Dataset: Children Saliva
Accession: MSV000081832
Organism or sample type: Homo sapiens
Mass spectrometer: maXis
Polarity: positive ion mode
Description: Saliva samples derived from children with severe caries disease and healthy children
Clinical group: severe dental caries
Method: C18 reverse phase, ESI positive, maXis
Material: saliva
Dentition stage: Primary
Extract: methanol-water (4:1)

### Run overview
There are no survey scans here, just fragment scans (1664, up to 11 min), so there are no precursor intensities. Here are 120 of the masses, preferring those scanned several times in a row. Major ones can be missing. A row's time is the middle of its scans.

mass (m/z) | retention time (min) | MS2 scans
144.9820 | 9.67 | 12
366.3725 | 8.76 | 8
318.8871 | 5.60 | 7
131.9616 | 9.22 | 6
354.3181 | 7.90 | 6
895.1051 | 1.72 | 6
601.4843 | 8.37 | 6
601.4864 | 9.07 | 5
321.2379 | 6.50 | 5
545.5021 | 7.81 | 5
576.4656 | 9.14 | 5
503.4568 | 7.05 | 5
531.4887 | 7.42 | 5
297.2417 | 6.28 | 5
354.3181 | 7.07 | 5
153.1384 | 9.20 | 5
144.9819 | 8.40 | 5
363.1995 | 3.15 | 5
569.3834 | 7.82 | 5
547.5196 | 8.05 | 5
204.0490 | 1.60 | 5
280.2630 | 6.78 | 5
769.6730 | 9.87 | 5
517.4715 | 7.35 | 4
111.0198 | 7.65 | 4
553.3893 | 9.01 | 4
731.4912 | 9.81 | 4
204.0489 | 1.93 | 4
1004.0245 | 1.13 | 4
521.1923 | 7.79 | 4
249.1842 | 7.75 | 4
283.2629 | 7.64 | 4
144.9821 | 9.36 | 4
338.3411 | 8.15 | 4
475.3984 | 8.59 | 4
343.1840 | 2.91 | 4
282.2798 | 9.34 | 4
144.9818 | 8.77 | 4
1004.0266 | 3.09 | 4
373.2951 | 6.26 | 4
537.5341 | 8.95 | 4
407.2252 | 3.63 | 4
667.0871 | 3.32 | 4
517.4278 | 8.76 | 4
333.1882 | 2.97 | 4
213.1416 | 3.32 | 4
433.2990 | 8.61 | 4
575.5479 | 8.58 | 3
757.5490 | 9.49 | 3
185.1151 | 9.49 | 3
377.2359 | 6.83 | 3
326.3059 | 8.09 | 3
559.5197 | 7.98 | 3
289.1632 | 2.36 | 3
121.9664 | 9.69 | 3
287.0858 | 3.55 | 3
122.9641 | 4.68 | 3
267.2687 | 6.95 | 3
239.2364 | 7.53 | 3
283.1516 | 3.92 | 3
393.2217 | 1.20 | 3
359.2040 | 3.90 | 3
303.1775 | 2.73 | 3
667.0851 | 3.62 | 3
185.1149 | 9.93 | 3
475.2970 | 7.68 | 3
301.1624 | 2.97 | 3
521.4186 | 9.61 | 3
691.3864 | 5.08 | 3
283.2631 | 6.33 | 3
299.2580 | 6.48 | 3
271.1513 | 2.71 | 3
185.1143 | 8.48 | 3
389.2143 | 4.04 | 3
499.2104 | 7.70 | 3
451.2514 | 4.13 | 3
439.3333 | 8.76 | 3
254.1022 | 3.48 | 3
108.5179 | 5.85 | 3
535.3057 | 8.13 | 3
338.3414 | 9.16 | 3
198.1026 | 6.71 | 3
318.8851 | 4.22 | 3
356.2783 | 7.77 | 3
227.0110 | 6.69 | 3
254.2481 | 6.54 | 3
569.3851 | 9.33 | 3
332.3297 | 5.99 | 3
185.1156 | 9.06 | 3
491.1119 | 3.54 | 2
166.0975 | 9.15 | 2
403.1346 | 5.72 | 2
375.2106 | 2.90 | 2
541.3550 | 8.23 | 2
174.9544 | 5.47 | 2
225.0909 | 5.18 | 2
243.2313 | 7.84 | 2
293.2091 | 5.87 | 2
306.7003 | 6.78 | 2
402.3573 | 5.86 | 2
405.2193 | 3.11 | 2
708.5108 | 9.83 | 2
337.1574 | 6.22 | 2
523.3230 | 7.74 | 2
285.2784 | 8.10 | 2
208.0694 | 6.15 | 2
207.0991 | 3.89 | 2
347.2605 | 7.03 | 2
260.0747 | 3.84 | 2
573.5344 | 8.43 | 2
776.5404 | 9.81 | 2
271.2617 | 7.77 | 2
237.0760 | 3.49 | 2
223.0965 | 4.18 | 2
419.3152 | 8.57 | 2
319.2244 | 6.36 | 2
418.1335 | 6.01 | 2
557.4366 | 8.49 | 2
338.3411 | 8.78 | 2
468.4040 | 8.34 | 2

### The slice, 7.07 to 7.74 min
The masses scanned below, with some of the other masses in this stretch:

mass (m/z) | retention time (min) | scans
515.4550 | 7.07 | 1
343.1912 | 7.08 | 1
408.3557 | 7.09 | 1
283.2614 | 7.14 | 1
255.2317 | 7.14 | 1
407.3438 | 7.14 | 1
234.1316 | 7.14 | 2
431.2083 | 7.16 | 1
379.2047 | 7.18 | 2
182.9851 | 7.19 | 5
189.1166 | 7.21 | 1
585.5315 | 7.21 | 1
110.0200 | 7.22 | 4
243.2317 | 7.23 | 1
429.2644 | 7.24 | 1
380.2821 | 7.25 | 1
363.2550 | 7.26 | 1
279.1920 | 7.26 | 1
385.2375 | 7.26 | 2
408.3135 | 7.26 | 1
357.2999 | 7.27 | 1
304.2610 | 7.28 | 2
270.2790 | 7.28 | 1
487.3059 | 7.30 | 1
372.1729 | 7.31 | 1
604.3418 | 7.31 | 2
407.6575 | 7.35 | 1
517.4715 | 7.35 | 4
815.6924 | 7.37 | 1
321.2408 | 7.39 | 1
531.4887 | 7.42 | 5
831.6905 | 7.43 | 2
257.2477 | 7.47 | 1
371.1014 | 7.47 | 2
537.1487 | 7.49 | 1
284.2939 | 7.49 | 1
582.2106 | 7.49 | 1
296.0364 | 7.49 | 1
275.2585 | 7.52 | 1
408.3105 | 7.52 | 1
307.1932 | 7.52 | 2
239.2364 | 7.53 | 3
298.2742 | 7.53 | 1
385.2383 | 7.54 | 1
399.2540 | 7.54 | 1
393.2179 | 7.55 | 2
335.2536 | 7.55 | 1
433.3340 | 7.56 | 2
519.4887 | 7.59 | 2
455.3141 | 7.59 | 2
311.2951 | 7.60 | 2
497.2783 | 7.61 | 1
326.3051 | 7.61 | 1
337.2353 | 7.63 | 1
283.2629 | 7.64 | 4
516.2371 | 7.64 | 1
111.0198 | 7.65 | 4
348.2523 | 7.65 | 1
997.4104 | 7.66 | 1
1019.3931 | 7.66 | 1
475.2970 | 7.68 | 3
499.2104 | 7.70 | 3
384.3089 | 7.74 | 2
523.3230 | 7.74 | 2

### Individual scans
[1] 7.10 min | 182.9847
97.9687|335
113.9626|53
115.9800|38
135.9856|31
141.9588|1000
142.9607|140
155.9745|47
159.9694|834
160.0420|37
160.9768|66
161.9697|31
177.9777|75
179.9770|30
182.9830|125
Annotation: Reads as inorganic or metal-containing ion. Estimated probability 0.80.

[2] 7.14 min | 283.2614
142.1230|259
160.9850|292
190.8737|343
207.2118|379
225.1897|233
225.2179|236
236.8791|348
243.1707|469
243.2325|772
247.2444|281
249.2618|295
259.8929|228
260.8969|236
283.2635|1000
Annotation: Ion formula probably C18H35O2+. A better scan would help confirm this. Much of the strong signal is not assigned to this ion.

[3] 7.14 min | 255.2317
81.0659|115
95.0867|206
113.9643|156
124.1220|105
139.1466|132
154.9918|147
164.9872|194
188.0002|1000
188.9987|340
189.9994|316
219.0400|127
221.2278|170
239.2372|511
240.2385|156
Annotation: Ion formula probably C16H31O2+. Much of the strong signal is not assigned to this ion.

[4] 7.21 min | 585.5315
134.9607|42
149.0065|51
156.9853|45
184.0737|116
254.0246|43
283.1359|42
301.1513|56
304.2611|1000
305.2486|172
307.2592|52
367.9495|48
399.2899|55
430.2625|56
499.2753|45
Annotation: Ion formula probably C36H70N2NaO2+. Another ion of the same compound would help confirm this. Estimated probability 0.81.
Annotated peaks:
  305.2486: C20H33O2+
  307.2592: C18H36NaO2+

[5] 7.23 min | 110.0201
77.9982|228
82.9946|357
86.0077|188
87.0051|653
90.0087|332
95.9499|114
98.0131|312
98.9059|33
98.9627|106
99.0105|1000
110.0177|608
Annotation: Reads as inorganic or metal-containing ion. A better scan would help confirm this. Estimated probability 0.80.

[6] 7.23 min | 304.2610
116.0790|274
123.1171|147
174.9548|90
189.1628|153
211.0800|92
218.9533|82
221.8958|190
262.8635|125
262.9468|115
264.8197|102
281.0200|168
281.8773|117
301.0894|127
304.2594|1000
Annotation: Composition C18H35NNaO+; not identified further. Another ion of the same compound would help confirm this.

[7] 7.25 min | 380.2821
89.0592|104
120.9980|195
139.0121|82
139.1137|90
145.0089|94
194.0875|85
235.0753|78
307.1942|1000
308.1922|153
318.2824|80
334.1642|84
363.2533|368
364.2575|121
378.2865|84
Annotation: Neutral losses: NH3 to 363.2533.

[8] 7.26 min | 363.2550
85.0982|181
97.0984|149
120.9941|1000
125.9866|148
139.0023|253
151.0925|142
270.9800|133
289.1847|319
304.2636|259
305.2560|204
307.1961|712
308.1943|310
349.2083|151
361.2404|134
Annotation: Ion formula probably C19H39O4S+. A better scan would help confirm this.

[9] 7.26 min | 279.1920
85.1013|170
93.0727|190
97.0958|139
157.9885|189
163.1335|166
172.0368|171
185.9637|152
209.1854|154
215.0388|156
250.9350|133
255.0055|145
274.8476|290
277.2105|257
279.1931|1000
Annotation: Not annotated.

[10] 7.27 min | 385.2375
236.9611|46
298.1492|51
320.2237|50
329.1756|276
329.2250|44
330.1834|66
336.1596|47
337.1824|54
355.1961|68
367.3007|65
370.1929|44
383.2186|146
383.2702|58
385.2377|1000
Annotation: Ion formula probably C24H33O4+.

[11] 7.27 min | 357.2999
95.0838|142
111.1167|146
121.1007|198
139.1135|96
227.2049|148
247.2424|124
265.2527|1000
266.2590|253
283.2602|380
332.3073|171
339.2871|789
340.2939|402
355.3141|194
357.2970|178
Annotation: Composition C21H41O4+; not identified further. Estimated probability 1.00.
Annotated peaks:
  111.1167: C8H15+
  121.1007: C9H13+
  247.2424: C18H31+
  265.2527: C18H33O+
  339.2871: C21H39O3+
  357.2970: precursor

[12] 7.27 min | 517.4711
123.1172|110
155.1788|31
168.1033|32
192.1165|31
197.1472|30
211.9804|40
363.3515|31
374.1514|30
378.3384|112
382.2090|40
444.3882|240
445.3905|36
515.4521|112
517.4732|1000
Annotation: Unassigned.

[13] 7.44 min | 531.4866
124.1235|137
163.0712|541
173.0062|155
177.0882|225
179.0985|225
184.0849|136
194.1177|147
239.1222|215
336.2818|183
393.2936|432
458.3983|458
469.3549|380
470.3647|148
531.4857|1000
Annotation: Ion formula probably C34H63N2O2+. A better scan would help confirm this. Much of the strong signal is not assigned to this ion.

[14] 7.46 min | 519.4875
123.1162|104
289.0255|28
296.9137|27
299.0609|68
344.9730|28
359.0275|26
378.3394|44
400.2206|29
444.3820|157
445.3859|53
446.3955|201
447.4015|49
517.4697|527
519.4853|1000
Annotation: Ion formula probably C33H63N2O2+. A better scan would help confirm this.

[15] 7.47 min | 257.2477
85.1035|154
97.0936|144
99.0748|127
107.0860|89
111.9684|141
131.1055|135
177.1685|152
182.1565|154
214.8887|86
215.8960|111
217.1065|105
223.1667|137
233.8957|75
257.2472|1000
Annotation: Composition C16H33O2+; not identified further. A better scan would help confirm this. Much of the strong signal is not assigned to this ion.

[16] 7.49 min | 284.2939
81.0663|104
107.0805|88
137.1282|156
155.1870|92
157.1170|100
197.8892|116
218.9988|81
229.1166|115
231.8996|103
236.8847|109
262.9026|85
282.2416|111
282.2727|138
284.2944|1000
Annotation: Ion formula probably C18H38NO+. A better scan would help confirm this.

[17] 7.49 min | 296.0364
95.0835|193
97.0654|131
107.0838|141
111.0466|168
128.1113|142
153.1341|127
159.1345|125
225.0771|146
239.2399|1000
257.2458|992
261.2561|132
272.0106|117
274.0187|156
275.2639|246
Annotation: Unassigned.

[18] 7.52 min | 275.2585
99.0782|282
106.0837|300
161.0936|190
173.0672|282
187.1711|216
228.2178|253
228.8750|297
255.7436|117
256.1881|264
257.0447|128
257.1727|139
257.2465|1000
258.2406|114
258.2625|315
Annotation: Ion formula probably C16H35O3+. A better scan would help confirm this. Much of the strong signal is not assigned to this ion.

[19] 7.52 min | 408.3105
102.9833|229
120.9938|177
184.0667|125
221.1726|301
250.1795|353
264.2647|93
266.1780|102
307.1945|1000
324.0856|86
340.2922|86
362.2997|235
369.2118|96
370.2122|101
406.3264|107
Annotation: Ion formula probably C24H42NO4+. A better scan would help confirm this. Much of the strong signal is not assigned to this ion.

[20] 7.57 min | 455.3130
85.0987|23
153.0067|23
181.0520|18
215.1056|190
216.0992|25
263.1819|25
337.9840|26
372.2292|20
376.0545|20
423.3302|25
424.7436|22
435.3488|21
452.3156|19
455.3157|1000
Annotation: Ion formula probably C29H43O4+. A better scan would help confirm this.

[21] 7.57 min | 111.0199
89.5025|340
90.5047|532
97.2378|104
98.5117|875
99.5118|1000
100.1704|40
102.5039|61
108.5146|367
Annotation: Ion formula probably C2H8O3P+. A better scan would help confirm this. Much of the strong signal is not assigned to this ion.

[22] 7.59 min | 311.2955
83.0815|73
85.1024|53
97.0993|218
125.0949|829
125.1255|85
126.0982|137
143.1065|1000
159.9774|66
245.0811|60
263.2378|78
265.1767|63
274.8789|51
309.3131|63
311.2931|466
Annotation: Likely formula C20H38O2 ([M+H]+, ion C20H39O2+). A better scan would help confirm this. Estimated probability 0.75.
Annotated peaks:
  125.0949: C8H13O+
  143.1065: C8H15O2+
  263.2378: C18H31O+
  311.2931: precursor

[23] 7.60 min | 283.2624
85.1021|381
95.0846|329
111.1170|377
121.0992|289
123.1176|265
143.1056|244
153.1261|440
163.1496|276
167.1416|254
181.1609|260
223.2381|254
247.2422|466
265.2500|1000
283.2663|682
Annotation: Neutral losses: H2O to 265.2500.

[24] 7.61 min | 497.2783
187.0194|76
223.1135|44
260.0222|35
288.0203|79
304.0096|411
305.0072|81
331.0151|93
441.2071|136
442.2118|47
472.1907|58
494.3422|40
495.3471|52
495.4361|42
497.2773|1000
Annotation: Composition C28H43NaO4P+; not identified further. Another ion of the same compound would help confirm this.

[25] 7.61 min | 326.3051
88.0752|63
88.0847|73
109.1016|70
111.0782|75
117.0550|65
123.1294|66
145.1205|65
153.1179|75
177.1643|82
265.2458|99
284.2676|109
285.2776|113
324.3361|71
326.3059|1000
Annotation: Composition C20H40NO2+; not identified further.

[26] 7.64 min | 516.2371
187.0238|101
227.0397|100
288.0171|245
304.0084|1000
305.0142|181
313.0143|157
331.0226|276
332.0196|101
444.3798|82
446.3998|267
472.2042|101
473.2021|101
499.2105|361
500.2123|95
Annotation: Neutral losses: NH3 to 499.2105. Formula candidates: C26H34N3O8+, score 0.09; C27H38N3O3S2+, score 0.08.

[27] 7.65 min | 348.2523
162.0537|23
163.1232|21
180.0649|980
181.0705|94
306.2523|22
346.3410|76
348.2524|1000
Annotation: Ion formula probably C21H34NO3+. A better scan would help confirm this. Estimated probability 0.85.
Annotated peaks:
  180.0649: C9H10NO3+
  348.2524: precursor

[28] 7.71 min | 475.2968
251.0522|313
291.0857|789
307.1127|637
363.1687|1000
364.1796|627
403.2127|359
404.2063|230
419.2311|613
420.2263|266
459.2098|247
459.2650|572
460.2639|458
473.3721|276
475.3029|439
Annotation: Composition C28H44O4P+; not identified further. A better scan would help confirm this.

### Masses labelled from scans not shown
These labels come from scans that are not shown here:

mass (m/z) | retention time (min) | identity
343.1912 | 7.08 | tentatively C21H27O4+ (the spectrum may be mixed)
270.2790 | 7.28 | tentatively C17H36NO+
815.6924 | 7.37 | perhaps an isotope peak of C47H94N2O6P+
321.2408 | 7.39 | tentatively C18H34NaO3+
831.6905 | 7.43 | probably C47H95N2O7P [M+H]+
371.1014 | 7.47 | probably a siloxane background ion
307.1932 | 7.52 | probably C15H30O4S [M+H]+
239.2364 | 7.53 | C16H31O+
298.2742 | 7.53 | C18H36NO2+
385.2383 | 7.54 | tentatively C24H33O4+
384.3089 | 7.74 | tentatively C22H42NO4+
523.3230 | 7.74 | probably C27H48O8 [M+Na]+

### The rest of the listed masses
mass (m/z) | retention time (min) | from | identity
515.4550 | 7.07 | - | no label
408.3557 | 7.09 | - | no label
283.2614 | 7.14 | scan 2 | tentatively C18H35O2+ (the spectrum may be mixed)
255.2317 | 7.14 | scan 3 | tentatively C16H31O2+ (the spectrum may be mixed)
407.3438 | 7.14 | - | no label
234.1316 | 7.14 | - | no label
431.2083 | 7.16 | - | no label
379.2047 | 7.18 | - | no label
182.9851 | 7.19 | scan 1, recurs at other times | probably an inorganic or metal-containing ion (perhaps background, or a peak's tail)
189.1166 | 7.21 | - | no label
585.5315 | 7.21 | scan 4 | tentatively C36H70N2NaO2+
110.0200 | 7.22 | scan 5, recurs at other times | probably an inorganic or metal-containing ion (perhaps background, or a peak's tail)
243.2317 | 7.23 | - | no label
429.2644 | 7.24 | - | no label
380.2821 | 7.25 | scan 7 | no label
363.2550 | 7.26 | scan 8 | tentatively C19H39O4S+
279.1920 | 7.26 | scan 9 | no label
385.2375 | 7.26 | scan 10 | tentatively C24H33O4+
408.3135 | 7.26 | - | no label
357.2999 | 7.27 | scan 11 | C21H41O4+
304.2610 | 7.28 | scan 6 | probably C18H35NNaO+
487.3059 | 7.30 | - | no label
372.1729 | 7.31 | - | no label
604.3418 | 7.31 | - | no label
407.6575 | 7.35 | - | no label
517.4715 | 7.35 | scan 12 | no label
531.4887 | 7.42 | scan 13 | tentatively C34H63N2O2+ (the spectrum may be mixed)
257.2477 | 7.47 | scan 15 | probably C16H33O2+ (the spectrum may be mixed)
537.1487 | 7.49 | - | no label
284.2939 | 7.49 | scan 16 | tentatively C18H38NO+
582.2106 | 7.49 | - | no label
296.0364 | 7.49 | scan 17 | no label
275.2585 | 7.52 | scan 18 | tentatively C16H35O3+ (the spectrum may be mixed)
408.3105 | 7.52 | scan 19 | tentatively C24H42NO4+ (the spectrum may be mixed)
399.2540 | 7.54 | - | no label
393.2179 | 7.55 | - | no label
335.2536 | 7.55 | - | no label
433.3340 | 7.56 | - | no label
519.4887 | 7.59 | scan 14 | tentatively C33H63N2O2+
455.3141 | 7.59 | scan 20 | tentatively C29H43O4+
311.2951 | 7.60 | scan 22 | probably C20H38O2 [M+H]+
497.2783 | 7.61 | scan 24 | probably C28H43NaO4P+
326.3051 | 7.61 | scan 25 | probably C20H40NO2+
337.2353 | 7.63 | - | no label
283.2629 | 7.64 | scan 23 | no label
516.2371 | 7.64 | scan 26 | no label
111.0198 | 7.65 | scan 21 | tentatively C2H8O3P+ (the spectrum may be mixed)
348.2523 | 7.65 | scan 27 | tentatively C21H34NO3+
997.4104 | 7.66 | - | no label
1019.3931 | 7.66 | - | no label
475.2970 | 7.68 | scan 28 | probably C28H44O4P+
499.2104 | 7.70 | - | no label